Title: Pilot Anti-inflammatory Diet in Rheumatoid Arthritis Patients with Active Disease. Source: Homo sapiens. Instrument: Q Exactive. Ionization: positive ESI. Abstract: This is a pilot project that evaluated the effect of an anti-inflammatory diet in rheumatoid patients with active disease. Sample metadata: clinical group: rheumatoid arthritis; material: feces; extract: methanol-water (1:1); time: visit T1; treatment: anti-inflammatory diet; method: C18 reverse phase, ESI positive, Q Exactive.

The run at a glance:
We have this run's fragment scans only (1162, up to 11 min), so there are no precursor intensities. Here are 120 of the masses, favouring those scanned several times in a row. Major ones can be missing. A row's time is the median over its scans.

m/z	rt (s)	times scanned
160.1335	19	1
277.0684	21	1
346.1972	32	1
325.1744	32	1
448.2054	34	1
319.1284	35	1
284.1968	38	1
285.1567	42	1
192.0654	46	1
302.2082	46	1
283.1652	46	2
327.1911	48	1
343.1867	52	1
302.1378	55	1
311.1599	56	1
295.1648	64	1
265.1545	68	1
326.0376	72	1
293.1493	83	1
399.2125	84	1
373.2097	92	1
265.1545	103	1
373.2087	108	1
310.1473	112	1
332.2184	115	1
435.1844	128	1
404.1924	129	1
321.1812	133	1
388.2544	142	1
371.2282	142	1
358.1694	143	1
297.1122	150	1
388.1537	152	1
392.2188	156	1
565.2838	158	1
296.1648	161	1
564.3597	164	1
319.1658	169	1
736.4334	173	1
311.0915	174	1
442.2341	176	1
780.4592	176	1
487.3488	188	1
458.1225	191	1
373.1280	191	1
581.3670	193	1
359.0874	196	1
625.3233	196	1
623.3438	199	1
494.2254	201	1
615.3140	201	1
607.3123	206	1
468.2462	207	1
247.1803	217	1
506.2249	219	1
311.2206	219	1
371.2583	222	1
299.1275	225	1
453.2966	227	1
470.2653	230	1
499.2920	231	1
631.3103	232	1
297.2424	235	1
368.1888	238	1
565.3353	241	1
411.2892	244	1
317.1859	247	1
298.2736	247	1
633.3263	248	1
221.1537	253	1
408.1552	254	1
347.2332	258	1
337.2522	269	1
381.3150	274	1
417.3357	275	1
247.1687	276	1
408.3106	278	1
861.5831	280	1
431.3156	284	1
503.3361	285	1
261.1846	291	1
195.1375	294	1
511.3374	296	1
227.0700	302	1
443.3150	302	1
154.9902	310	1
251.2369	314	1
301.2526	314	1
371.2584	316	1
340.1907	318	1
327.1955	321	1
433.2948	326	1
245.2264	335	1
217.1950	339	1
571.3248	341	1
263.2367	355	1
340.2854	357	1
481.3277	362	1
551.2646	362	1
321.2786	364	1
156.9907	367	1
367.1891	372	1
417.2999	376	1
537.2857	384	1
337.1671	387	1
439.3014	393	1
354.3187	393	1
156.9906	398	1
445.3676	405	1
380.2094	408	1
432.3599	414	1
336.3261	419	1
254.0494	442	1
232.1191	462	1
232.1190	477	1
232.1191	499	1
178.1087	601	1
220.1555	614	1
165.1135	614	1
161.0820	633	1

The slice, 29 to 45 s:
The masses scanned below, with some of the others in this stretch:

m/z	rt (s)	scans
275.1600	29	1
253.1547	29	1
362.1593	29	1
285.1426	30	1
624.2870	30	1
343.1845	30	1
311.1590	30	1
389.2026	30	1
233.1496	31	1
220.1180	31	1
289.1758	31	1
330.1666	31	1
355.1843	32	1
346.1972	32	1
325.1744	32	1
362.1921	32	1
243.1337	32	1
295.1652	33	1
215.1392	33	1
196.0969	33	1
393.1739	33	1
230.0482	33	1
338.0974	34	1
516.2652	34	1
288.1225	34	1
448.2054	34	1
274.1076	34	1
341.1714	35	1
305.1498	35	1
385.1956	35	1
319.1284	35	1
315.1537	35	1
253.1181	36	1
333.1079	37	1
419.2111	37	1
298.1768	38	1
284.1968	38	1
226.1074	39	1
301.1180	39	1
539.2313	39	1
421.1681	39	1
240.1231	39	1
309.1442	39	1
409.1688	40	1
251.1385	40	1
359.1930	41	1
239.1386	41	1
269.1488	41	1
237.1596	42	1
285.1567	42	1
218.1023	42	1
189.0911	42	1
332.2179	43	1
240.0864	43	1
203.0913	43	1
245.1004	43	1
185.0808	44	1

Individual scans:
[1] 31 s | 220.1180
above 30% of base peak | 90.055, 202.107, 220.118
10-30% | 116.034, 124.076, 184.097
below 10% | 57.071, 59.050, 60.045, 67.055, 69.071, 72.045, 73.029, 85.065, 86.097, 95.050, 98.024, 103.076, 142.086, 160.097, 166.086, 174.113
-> Level 2: pantothenic acid | C9H17NO5 | [M+H]+ | CC(C)(CO)C(O)C(=O)NCCC(=O)O.
Peak formulas, by exact mass:
  57.071 C4H9+ (C5H9NO5 lost)
  59.050 C3H7O+ (C6H11NO4 lost)
  67.055 C5H7+ (C4H11NO5 lost)
  69.071 C5H9+ (C4H9NO5 lost)
  72.045 C3H6NO+ (C6H12O4 lost)
  73.029 C3H5O2+ (C6H13NO3 lost)
  85.065 C5H9O+ (C4H9NO4 lost)
  86.097 C5H12N+ (C4H6O5 lost)
  90.055 C3H8NO2+ (C6H10O3 lost)
  95.050 C6H7O+
  98.024 C4H4NO2+
  103.076 C5H11O2+ (C4H7NO3 lost)
  116.034 C4H6NO3+ (C5H12O2 lost)
  124.076 C7H10NO+
  142.086 C7H12NO2+ (C2H6O3 lost)
  160.097 C7H14NO3+ (C2H4O2 lost)
  166.086 C9H12NO2+ (3 H2O lost)
  174.113 C8H16NO3+ (CH2O2 lost)
  184.097 C9H14NO3+ (2 H2O lost)
  202.107 C9H16NO4+ (H2O lost)
  220.118 C9H18NO5+ precursor

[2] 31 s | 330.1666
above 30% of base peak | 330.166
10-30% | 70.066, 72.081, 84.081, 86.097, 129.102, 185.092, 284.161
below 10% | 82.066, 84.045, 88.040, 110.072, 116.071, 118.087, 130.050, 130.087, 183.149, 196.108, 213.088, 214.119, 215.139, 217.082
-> Ion C14H24N3O6+, likely [M+H]+ of C14H23N3O6; structure open.
Peak formulas, by exact mass:
  70.066 C4H8N+
  72.081 C4H10N+
  82.066 C5H8N+
  84.045 C4H6NO+
  84.081 C5H10N+
  86.097 C5H12N+
  88.040 C3H6NO2+
  110.072 C5H8N3+
  116.071 C5H10NO2+
  118.087 C5H12NO2+
  129.102 C6H13N2O+
  130.050 C5H8NO3+
  130.087 C6H12NO2+
  183.149 C10H19N2O+ (C4H5NO5 lost)
  185.092 C8H13N2O3+ (C6H11NO3 lost)
  196.108 C9H14N3O2+ (C5H10O4 lost)
  213.088 C9H13N2O4+ (C5H11NO2 lost)
  214.119 C9H16N3O3+ (C5H8O3 lost)
  215.139 C10H19N2O3+ (C4H5NO3 lost)
  217.082 C8H13N2O5+ (C6H11NO lost)
  284.161 C13H22N3O4+ (CH2O2 lost)
  330.166 C14H24N3O6+ precursor
Chance of each structure for C14H23N3O6 [M+H]+:
  Asp-Pro-Val, CC(C)C(NC(=O)C1CCCN1C(=O)C(N)CC(=O)O)C(=O)O, p=0.26
  Pro-Asp-Val, CC(C)C(NC(=O)C(CC(=O)O)NC(=O)C1CCCN1)C(=O)O, p=0.06
  not listed, p=0.68

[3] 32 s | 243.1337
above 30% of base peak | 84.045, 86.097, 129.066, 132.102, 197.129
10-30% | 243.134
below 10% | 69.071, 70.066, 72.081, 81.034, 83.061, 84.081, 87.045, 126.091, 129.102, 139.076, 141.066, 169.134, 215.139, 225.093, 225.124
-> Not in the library, but it fragments like Pyroglutamylvaline (CC(C)C(NC(=O)C1CCC(=O)N1)C(=O)O) offset by +14.0157 = +CH2. Likely C11H18N2O4, observed as [M+H]+. Probably one more CH2 (methylated form or homolog); the site is not known. The link is tentative.
Peak formulas, by exact mass:
  69.071 C5H9+ (C6H10N2O4 lost)
  70.066 C4H8N+ (C7H11NO4 lost)
  72.081 C4H10N+ (C7H9NO4 lost)
  84.045 C4H6NO+ (C7H13NO3 lost)
  84.081 C5H10N+ (C6H9NO4 lost)
  86.097 C5H12N+ (C6H7NO4 lost)
  129.066 C5H9N2O2+ (C6H10O2 lost)
  132.102 C6H14NO2+ (C5H5NO2 lost)
  169.134 C9H17N2O+ (C2H2O3 lost)
  197.129 C10H17N2O2+ (CH2O2 lost)
  225.124 C11H17N2O3+ (H2O lost)
  243.134 C11H19N2O4+ precursor

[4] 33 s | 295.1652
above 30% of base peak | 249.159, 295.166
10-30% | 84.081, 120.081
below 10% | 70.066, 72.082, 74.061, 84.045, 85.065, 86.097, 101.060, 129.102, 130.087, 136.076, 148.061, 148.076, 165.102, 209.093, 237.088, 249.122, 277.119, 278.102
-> Ion formula probably C15H23N2O4+.
Peak formulas, by exact mass:
  70.066 C4H8N+
  72.082 C4H10N+
  74.061 C3H8NO+
  84.045 C4H6NO+
  84.081 C5H10N+
  85.065 C5H9O+
  86.097 C5H12N+
  101.060 C5H9O2+ (C10H14N2O2 lost)
  120.081 C8H10N+ (C7H13NO4 lost)
  129.102 C6H13N2O+ (C9H10O3 lost)
  130.087 C6H12NO2+ (C9H11NO2 lost)
  136.076 C8H10NO+ (C7H13NO3 lost)
  148.061 C5H10NO4+ (C10H13N lost)
  148.076 C9H10NO+ (C6H13NO3 lost)
  165.102 C9H13N2O+ (C6H10O3 lost)
  209.093 C10H13N2O3+ (C5H10O lost)
  237.088 C11H13N2O4+ (C4H10 lost)
  249.159 C14H21N2O2+ (CH2O2 lost)
  295.166 C15H23N2O4+ precursor

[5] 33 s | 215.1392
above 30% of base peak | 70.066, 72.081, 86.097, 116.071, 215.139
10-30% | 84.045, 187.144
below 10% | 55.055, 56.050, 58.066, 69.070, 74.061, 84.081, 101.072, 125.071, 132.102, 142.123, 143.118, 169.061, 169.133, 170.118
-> Level 3: C10H18N2O3 | [M+H]+ | Valylproline or isomer | CC(C)C(N)C(=O)N1CCCC1C(=O)O.
Peak formulas, by exact mass:
  55.055 C4H7+ (C6H12N2O3 lost)
  70.066 C4H8N+ (C6H11NO3 lost)
  72.081 C4H10N+ (C6H9NO3 lost)
  74.061 C3H8NO+ (C7H11NO2 lost)
  84.045 C4H6NO+ (C6H13NO2 lost)
  84.081 C5H10N+ (C5H9NO3 lost)
  86.097 C5H12N+ (C5H7NO3 lost)
  116.071 C5H10NO2+ (C5H9NO lost)
  125.071 C6H9N2O+ (C4H10O2 lost)
  215.139 C10H19N2O3+ precursor

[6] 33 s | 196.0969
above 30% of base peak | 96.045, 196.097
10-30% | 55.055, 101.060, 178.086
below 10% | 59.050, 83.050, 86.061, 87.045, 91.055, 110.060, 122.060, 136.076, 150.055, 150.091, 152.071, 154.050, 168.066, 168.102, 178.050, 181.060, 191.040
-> The ion is C10H14NO3+.
Peak formulas, by exact mass:
  55.055 C4H7+ (C6H7NO3 lost)
  59.050 C3H7O+ (C7H7NO2 lost)
  83.050 C5H7O+ (C5H7NO2 lost)
  86.061 C4H8NO+ (C6H6O2 lost)
  96.045 C5H6NO+ (C5H8O2 lost)
  101.060 C5H9O2+ (C5H5NO lost)
  110.060 C6H8NO+ (C4H6O2 lost)
  136.076 C8H10NO+ (C2H4O2 lost)
  150.055 C8H8NO2+ (C2H6O lost)
  150.091 C9H12NO+ (CH2O2 lost)
  152.071 C8H10NO2+ (C2H4O lost)
  154.050 C7H8NO3+ (C3H6 lost)
  178.086 C10H12NO2+ (H2O lost)
  196.097 C10H14NO3+ precursor
Chance of each structure for C10H13NO3 [M+H]+:
  5-(4-oxo-1-pyridinyl)pentanoic acid, O=C(O)CCCCn1ccc(=O)cc1, p=0.13
  O=C([O-])CCCC[n+]1cccc(O)c1 (in silico), p=0.03
  not listed, p=0.84

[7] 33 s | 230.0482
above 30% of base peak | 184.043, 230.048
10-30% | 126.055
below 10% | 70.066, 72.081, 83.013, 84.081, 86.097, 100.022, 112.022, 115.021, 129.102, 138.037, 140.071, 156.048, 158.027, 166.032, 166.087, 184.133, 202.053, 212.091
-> Ion C9H12NO4S+, likely [M+H]+ of C9H11NO4S; structure open.
Peak formulas, by exact mass:
  70.066 C4H8N+ (C5H4O4S lost)
  115.021 C5H7OS+ (C4H5NO3 lost)
  126.055 C6H8NO2+ (C3H4O2S lost)
  138.037 C7H8NS+ (C2H4O4 lost)
  140.071 C7H10NO2+ (C2H2O2S lost)
  156.048 C7H10NOS+ (C2H2O3 lost)
  158.027 C6H8NO2S+ (C3H4O2 lost)
  184.043 C8H10NO2S+ (CH2O2 lost)
  202.053 C8H12NO3S+ (CO lost)
  230.048 C9H12NO4S+ precursor
Chance of each structure for C9H11NO4S [M+H]+:
  CC1=C(C)C(=O)N(C(CS)C(=O)O)C1=O (in silico), p=0.07
  CC1=C(O)C(=O)C2(C)SCC(C(=O)O)N12, p=0.05
  not listed, p=0.88

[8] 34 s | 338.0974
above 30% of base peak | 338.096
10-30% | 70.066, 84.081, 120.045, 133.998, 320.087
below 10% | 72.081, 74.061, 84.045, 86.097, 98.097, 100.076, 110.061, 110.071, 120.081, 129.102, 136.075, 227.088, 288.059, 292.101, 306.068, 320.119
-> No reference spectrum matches. Formula candidates: C13H13N7NaO3+, score 0.08. Mass differences fit H2O to 320.087. By mass alone: 129.102 C6H13N2O+, 120.081 C8H10N+, 110.071 C5H8N3+, 110.061 C6H8NO+, 100.076 C5H10NO+, 98.097 C6H12N+, 86.097 C5H12N+, 84.081 C5H10N+, 84.045 C4H6NO+, 74.061 C3H8NO+, 72.081 C4H10N+, 70.066 C4H8N+. Often a marker: 120.081 (phenylalanine immonium), 110.071 (histidine immonium), 86.097 (leucine or isoleucine immonium); isomers are possible.

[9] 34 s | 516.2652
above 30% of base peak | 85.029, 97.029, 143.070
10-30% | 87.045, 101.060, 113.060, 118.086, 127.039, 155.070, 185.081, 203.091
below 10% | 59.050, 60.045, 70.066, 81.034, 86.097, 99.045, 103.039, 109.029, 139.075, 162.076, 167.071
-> Ion formula probably C21H42NO13+.
Peak formulas, by exact mass:
  59.050 C3H7O+
  60.045 C2H6NO+
  70.066 C4H8N+
  81.034 C5H5O+
  85.029 C4H5O2+
  86.097 C5H12N+
  87.045 C4H7O2+
  97.029 C5H5O2+
  99.045 C5H7O2+
  101.060 C5H9O2+
  103.039 C4H7O3+
  109.029 C6H5O2+
  113.060 C6H9O2+
  118.086 C5H12NO2+
  127.039 C6H7O3+
  139.075 C8H11O2+
  143.070 C7H11O3+
  155.070 C8H11O3+
  162.076 C6H12NO4+
  167.071 C9H11O3+
  185.081 C9H13O4+
  203.091 C9H15O5+

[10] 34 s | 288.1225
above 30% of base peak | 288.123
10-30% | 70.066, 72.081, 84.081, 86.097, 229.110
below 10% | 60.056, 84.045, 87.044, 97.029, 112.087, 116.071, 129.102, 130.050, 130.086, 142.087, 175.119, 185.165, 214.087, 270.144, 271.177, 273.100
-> The ion is C16H18NO4+. This ion alone may not settle the call.
Peak formulas, by exact mass:
  70.066 C4H8N+
  72.081 C4H10N+
  84.045 C4H6NO+
  84.081 C5H10N+
  86.097 C5H12N+
  87.044 C4H7O2+
  97.029 C5H5O2+ (C11H13NO2 lost)
  116.071 C5H10NO2+ (C11H8O2 lost)
  130.050 C5H8NO3+ (C11H10O lost)
  130.086 C6H12NO2+ (C10H6O2 lost)
  142.087 C7H12NO2+ (C9H6O2 lost)
  214.087 C13H12NO2+ (C3H6O2 lost)
  229.110 C14H15NO2+•
  273.100 C15H15NO4+•
  288.123 C16H18NO4+ precursor

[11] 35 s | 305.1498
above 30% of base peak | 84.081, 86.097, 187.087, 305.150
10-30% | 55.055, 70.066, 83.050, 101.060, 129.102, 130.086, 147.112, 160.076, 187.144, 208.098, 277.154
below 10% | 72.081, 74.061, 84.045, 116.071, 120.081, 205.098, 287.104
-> The ion is C16H21N2O4+.
Peak formulas, by exact mass:
  55.055 C4H7+
  70.066 C4H8N+
  72.081 C4H10N+
  74.061 C3H8NO+
  83.050 C5H7O+
  84.045 C4H6NO+
  84.081 C5H10N+
  86.097 C5H12N+
  101.060 C5H9O2+
  116.071 C5H10NO2+ (C11H11NO2 lost)
  120.081 C8H10N+ (C8H11NO4 lost)
  129.102 C6H13N2O+ (C10H8O3 lost)
  130.086 C6H12NO2+ (C10H9NO2 lost)
  147.112 C6H15N2O2+ (C10H6O2 lost)
  160.076 C10H10NO+ (C6H11NO3 lost)
  187.087 C11H11N2O+ (C5H10O3 lost)
  205.098 C11H13N2O2+ (C5H8O2 lost)
  208.098 C11H14NO3+ (C5H7NO lost)
  305.150 C16H21N2O4+ precursor

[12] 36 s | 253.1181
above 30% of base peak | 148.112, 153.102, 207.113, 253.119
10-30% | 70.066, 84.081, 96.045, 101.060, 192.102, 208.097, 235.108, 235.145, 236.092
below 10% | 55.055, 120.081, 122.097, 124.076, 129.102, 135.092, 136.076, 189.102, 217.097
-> Ion C12H17N2O4+, likely [M+H]+ of C12H16N2O4; structure open.
Peak formulas, by exact mass:
  55.055 C4H7+ (C8H10N2O4 lost)
  70.066 C4H8N+ (C8H9NO4 lost)
  84.081 C5H10N+ (C7H7NO4 lost)
  96.045 C5H6NO+ (C7H11NO3 lost)
  101.060 C5H9O2+ (C7H8N2O2 lost)
  120.081 C8H10N+ (C4H7NO4 lost)
  122.097 C8H12N+ (C4H5NO4 lost)
  124.076 C7H10NO+ (C5H7NO3 lost)
  129.102 C6H13N2O+ (C6H4O3 lost)
  135.092 C8H11N2+ (C4H6O4 lost)
  136.076 C8H10NO+ (C4H7NO3 lost)
  148.112 C10H14N+ (C2H3NO4 lost)
  153.102 C8H13N2O+ (C4H4O3 lost)
  189.102 C11H13N2O+ (CH2O2 + H2O lost)
  192.102 C11H14NO2+ (CH3NO2 lost)
  207.113 C11H15N2O2+ (CH2O2 lost)
  208.097 C11H14NO3+ (CH3NO lost)
  217.097 C12H13N2O2+ (2 H2O lost)
  235.108 C12H15N2O3+ (H2O lost)
  236.092 C12H14NO4+ (NH3 lost)
  253.119 C12H17N2O4+ precursor
Chance of each structure for C12H16N2O4 [M+H]+:
  5-(5-aminopentanoylamino)-2-hydroxybenzoic acid, NCCCCC(=O)Nc1ccc(O)c(C(=O)O)c1, p=0.36
  3-ethyl-2,5-pyrazinedipropanoic acid, CCc1nc(CCC(=O)O)cnc1CCC(=O)O, p=0.12
  2-(5-aminopentanoylamino)-5-hydroxybenzoic acid, NCCCCC(=O)Nc1ccc(O)cc1C(=O)O, p=0.07
  6-[(2-methoxy-3-pyridinyl)amino]-6-oxohexanoic acid, COc1ncccc1NC(=O)CCCCC(=O)O, p=0.06
  3-(5-aminopentanoylamino)-4-hydroxybenzoic acid, NCCCCC(=O)Nc1cc(C(=O)O)ccc1O, p=0.04
  not listed, p=0.35

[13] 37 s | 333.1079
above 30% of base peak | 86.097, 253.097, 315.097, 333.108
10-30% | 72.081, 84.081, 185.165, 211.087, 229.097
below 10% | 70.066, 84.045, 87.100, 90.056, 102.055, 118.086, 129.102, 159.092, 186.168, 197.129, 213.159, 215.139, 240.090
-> Ion formula probably C16H17N2O6+.
Peak formulas, by exact mass:
  70.066 C4H8N+
  72.081 C4H10N+
  84.045 C4H6NO+
  84.081 C5H10N+
  90.056 C3H8NO2+
  102.055 C4H8NO2+
  159.092 C10H11N2+ (C6H6O6 lost)
  211.087 C13H11N2O+ (C3H6O5 lost)
  253.097 C15H13N2O2+ (CH4O4 lost)
  315.097 C16H15N2O5+ (H2O lost)
  333.108 C16H17N2O6+ precursor
Chance of each structure for C16H16N2O6 [M+H]+:
  COC(=O)C1=C(C)NC(C)=C(C(=O)O)C1c1cccc([N+](=O)[O-])c1, p=0.15
  not listed, p=0.85

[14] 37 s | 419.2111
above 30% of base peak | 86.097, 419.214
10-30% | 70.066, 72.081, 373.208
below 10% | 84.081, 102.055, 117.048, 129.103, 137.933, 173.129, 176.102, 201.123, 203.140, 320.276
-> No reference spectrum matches. Formula: undetermined. By mass alone: 173.129 C8H17N2O2+, 129.103 C6H13N2O+, 102.055 C4H8NO2+, 86.097 C5H12N+, 84.081 C5H10N+, 72.081 C4H10N+, 70.066 C4H8N+. Often a marker: 86.097 (leucine or isoleucine immonium), 84.081 (lysine or pipecolate immonium), 70.066 (proline immonium); isomers are possible.

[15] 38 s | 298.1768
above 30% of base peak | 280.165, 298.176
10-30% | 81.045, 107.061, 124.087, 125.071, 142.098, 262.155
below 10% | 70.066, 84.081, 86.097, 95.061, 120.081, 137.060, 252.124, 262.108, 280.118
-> Ion C14H24N3O4+, likely [M+H]+ of C14H23N3O4; structure open.
Peak formulas, by exact mass:
  70.066 C4H8N+
  81.045 C4H5N2+
  84.081 C5H10N+
  95.061 C5H7N2+
  107.061 C6H7N2+ (C8H17NO4 lost)
  124.087 C6H10N3+ (C8H14O4 lost)
  125.071 C6H9N2O+ (C8H15NO3 lost)
  137.060 C8H9O2+ (C6H15N3O2 lost)
  142.098 C6H12N3O+ (C8H12O3 lost)
  262.155 C14H20N3O2+ (2 H2O lost)
  280.165 C14H22N3O3+ (H2O lost)
  298.176 C14H24N3O4+ precursor
Chance of each structure for C14H23N3O4 [M+H]+:
  O=C(O)CCCCCCC(=O)NC(CO)Cc1cnc[nH]1 (in silico), p=0.20
  not listed, p=0.80

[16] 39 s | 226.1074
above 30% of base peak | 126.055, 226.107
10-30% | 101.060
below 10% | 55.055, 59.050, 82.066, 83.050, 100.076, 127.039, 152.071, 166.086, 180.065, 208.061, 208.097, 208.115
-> Ion C11H16NO4+, likely [M+H]+ of C11H15NO4; structure open.
Peak formulas, by exact mass:
  55.055 C4H7+ (C7H9NO4 lost)
  82.066 C5H8N+ (C6H8O4 lost)
  83.050 C5H7O+ (C6H9NO3 lost)
  101.060 C5H9O2+ (C6H7NO2 lost)
  126.055 C6H8NO2+ (C5H8O2 lost)
  127.039 C6H7O3+ (C5H9NO lost)
  152.071 C8H10NO2+ (C3H6O2 lost)
  166.086 C9H12NO2+ (C2H4O2 lost)
  180.065 C9H10NO3+ (C2H6O lost)
  208.097 C11H14NO3+ (H2O lost)
  226.107 C11H16NO4+ precursor
Chance of each structure for C11H15NO4 [M+H]+:
  5-(3-hydroxy-2-methyl-4-oxo-1-pyridinyl)pentanoic acid, Cc1c(O)c(=O)ccn1CCCCC(=O)O, p=0.17
  Cc1cc(O)cc(=O)n1CCCCC(=O)O (in silico), p=0.06
  not listed, p=0.77

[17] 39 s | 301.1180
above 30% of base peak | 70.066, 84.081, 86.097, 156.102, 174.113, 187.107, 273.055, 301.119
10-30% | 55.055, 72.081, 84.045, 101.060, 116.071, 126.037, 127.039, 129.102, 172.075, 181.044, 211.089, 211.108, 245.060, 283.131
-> Ion formula probably C16H17N2O4+. This ion alone may not settle the call.

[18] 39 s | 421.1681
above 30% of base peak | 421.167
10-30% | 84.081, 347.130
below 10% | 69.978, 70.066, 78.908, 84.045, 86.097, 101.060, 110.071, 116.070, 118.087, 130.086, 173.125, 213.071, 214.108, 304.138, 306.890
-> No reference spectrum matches. Formula: undetermined. By mass alone: 118.087 C5H12NO2+, 116.070 C5H10NO2+, 110.071 C5H8N3+, 101.060 C5H9O2+, 86.097 C5H12N+, 84.081 C5H10N+, 84.045 C4H6NO+, 70.066 C4H8N+. Often a marker: 110.071 (histidine immonium), 86.097 (leucine or isoleucine immonium), 84.081 (lysine or pipecolate immonium); isomers are possible.

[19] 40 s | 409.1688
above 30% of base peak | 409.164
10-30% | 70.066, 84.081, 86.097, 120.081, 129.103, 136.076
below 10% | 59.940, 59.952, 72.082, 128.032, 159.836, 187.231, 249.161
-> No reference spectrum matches. Formula candidates: C22H25N4O2S+, score 0.15. By mass alone: 136.076 C8H10NO+, 129.103 C6H13N2O+, 120.081 C8H10N+, 86.097 C5H12N+, 84.081 C5H10N+, 70.066 C4H8N+. Often a marker: 136.076 (tyrosine immonium), 120.081 (phenylalanine immonium), 86.097 (leucine or isoleucine immonium); isomers are possible.

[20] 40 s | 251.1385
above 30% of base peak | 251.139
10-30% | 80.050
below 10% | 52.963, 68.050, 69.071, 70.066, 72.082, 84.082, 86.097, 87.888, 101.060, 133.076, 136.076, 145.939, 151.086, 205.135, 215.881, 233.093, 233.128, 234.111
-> Ion formula probably C13H19N2O3+.
Peak formulas, by exact mass:
  68.050 C4H6N+ (C9H13NO3 lost)
  69.071 C5H9+ (C8H10N2O3 lost)
  70.066 C4H8N+ (C9H11NO3 lost)
  72.082 C4H10N+ (C9H9NO3 lost)
  80.050 C5H6N+ (C8H13NO3 lost)
  84.082 C5H10N+ (C8H9NO3 lost)
  86.097 C5H12N+ (C8H7NO3 lost)
  101.060 C5H9O2+ (C8H10N2O lost)
  133.076 C8H9N2+ (C5H10O3 lost)
  136.076 C8H10NO+ (C5H9NO2 lost)
  151.086 C8H11N2O+ (C5H8O2 lost)
  205.135 C12H17N2O+ (CH2O2 lost)
  233.128 C13H17N2O2+ (H2O lost)
  251.139 C13H19N2O3+ precursor

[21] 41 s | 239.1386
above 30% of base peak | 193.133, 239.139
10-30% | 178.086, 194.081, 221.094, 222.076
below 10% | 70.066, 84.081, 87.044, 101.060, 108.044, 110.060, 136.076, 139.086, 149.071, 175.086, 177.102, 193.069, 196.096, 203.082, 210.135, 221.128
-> The ion is C12H19N2O3+.
Peak formulas, by exact mass:
  70.066 C4H8N+ (C8H11NO3 lost)
  84.081 C5H10N+ (C7H9NO3 lost)
  87.044 C4H7O2+ (C8H12N2O lost)
  101.060 C5H9O2+ (C7H10N2O lost)
  108.044 C6H6NO+ (C6H13NO2 lost)
  110.060 C6H8NO+ (C6H11NO2 lost)
  136.076 C8H10NO+ (C4H9NO2 lost)
  139.086 C7H11N2O+ (C5H8O2 lost)
  149.071 C8H9N2O+ (C4H10O2 lost)
  175.086 C10H11N2O+
  178.086 C10H12NO2+ (C2H7NO lost)
  193.133 C11H17N2O+ (CH2O2 lost)
  194.081 C10H12NO3+ (C2H7N lost)
  221.128 C12H17N2O2+ (H2O lost)
  239.139 C12H19N2O3+ precursor
Chance of each structure for C12H18N2O3 [M+H]+:
  NCCCNC(Cc1ccc(O)cc1)C(=O)O, p=0.35
  6-amino-2-(4-hydroxyanilino)hexanoic acid, NCCCCC(Nc1ccc(O)cc1)C(=O)O, p=0.07
  not listed, p=0.58

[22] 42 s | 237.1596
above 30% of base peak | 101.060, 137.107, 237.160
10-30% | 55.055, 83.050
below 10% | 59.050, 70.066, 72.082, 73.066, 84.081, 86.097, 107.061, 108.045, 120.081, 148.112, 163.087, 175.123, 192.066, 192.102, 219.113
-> The ion is C13H21N2O2+.
Peak formulas, by exact mass:
  55.055 C4H7+ (C9H14N2O2 lost)
  59.050 C3H7O+ (C10H14N2O lost)
  83.050 C5H7O+ (C8H14N2O lost)
  84.081 C5H10N+ (C8H11NO2 lost)
  101.060 C5H9O2+ (C8H12N2 lost)
  120.081 C8H10N+ (C5H11NO2 lost)
  137.107 C8H13N2+ (C5H8O2 lost)
  148.112 C10H14N+ (C3H7NO2 lost)
  175.123 C11H15N2+ (C2H6O2 lost)
  237.160 C13H21N2O2+ precursor

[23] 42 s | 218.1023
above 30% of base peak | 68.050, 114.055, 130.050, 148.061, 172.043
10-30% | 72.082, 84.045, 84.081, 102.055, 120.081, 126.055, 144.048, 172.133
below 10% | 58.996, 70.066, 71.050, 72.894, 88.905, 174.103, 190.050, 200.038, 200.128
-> Ion C9H16NO5+, likely [M+H]+ of C9H15NO5; structure open.
Peak formulas, by exact mass:
  68.050 C4H6N+ (C5H10O5 lost)
  70.066 C4H8N+ (C5H8O5 lost)
  71.050 C4H7O+ (C5H9NO4 lost)
  72.082 C4H10N+ (C5H6O5 lost)
  84.045 C4H6NO+ (C5H10O4 lost)
  84.081 C5H10N+ (C4H6O5 lost)
  102.055 C4H8NO2+ (C5H8O3 lost)
  114.055 C5H8NO2+ (C4H8O3 lost)
  120.081 C8H10N+
  126.055 C6H8NO2+ (C3H8O3 lost)
  130.050 C5H8NO3+ (C4H8O2 lost)
  148.061 C5H10NO4+ (C4H6O lost)
Chance of each structure for C9H15NO5 [M+H]+:
  Diethyl acetamidomalonate, CCOC(=O)C(NC(C)=O)C(=O)OCC, p=0.17
  2-(butanoylamino)pentanedioic acid, CCCC(=O)NC(CCC(=O)O)C(=O)O, p=0.07
  not listed, p=0.76

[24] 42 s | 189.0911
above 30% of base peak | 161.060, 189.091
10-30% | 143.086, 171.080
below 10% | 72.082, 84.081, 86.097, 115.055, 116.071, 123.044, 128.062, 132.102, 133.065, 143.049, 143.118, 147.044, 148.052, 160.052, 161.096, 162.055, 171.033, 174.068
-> The ion is best explained as C12H13O2+.
Peak formulas, by exact mass:
  115.055 C9H7+ (C3H6O2 lost)
  123.044 C7H7O2+ (C5H6 lost)
  128.062 C10H8+•
  133.065 C9H9O+ (C3H4O lost)
  143.049 C10H7O+ (C2H6O lost)
  143.086 C11H11+ (CH2O2 lost)
  147.044 C9H7O2+ (C3H6 lost)
  148.052 C9H8O2+•
  160.052 C10H8O2+•
  161.060 C10H9O2+ (C2H4 lost)
  161.096 C11H13O+ (CO lost)
  171.080 C12H11O+ (H2O lost)
  174.068 C11H10O2+•
  189.091 C12H13O2+ precursor

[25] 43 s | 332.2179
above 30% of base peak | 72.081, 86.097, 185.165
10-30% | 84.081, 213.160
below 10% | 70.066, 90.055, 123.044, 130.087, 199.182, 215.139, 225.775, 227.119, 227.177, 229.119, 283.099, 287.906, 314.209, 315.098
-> Ion C15H30N3O5+, likely [M+H]+ of C15H29N3O5; structure open.
Peak formulas, by exact mass:
  72.081 C4H10N+
  84.081 C5H10N+
  86.097 C5H12N+
  90.055 C3H8NO2+
  123.044 C7H7O2+
  185.165 C10H21N2O+ (C5H9NO4 lost)
  199.182 C11H23N2O+ (C4H7NO4 lost)
  213.160 C11H21N2O2+ (C4H9NO3 lost)
  215.139 C10H19N2O3+ (C5H11NO2 lost)
  227.177 C12H23N2O2+ (C3H7NO3 lost)
  229.119 C10H17N2O4+ (C5H13NO lost)
  314.209 C15H28N3O4+ (H2O lost)
Chance of each structure for C15H29N3O5 [M+H]+:
  Leu-Val-Thr, CC(C)CC(N)C(=O)NC(C(=O)NC(C(=O)O)C(C)O)C(C)C, p=0.09
  Ile-Val-Thr, CCC(C)C(N)C(=O)NC(C(=O)NC(C(=O)O)C(C)O)C(C)C, p=0.03
  not listed, p=0.88

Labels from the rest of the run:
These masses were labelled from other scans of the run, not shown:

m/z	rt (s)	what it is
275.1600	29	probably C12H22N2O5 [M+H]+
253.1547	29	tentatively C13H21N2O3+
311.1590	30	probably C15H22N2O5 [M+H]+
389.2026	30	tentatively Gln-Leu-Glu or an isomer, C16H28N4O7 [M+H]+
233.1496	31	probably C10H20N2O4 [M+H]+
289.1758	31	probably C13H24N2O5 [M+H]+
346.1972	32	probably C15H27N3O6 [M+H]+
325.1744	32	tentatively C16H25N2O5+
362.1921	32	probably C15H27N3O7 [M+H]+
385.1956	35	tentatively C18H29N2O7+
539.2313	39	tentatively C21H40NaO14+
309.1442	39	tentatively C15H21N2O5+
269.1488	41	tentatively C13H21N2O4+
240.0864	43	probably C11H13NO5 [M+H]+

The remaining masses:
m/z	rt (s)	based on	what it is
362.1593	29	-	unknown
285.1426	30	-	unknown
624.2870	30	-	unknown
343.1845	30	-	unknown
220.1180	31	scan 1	putatively pantothenic acid, C9H17NO5 [M+H]+
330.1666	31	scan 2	probably C14H23N3O6 [M+H]+
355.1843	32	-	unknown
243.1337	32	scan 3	probably C11H18N2O4 [M+H]+
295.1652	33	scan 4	tentatively C15H23N2O4+
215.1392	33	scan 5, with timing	tentatively Valylproline or an isomer, C10H18N2O3 [M+H]+, though it may just be [M+H-H2O]+ of the molecule that gives 233.1496 (C10H20N2O4)
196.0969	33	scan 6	C10H14NO3+
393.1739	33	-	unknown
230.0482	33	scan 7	probably C9H11NO4S [M+H]+
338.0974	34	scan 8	unknown
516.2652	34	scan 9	tentatively C21H42NO13+
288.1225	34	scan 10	probably C16H18NO4+
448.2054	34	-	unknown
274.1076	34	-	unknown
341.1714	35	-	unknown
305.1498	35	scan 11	C16H21N2O4+
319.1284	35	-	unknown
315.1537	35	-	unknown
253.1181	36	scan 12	probably C12H16N2O4 [M+H]+
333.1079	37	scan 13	tentatively C16H17N2O6+
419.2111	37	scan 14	unknown
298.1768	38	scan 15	probably C14H23N3O4 [M+H]+
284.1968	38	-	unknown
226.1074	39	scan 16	probably C11H15NO4 [M+H]+
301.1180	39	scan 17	tentatively C16H17N2O4+
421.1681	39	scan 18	unknown
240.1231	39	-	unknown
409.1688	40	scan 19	unknown
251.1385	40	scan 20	tentatively C13H19N2O3+
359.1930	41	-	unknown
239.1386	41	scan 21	C12H19N2O3+
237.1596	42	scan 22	C13H21N2O2+
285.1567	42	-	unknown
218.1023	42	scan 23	probably C9H15NO5 [M+H]+
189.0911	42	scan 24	C12H13O2+
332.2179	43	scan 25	probably C15H29N3O5 [M+H]+
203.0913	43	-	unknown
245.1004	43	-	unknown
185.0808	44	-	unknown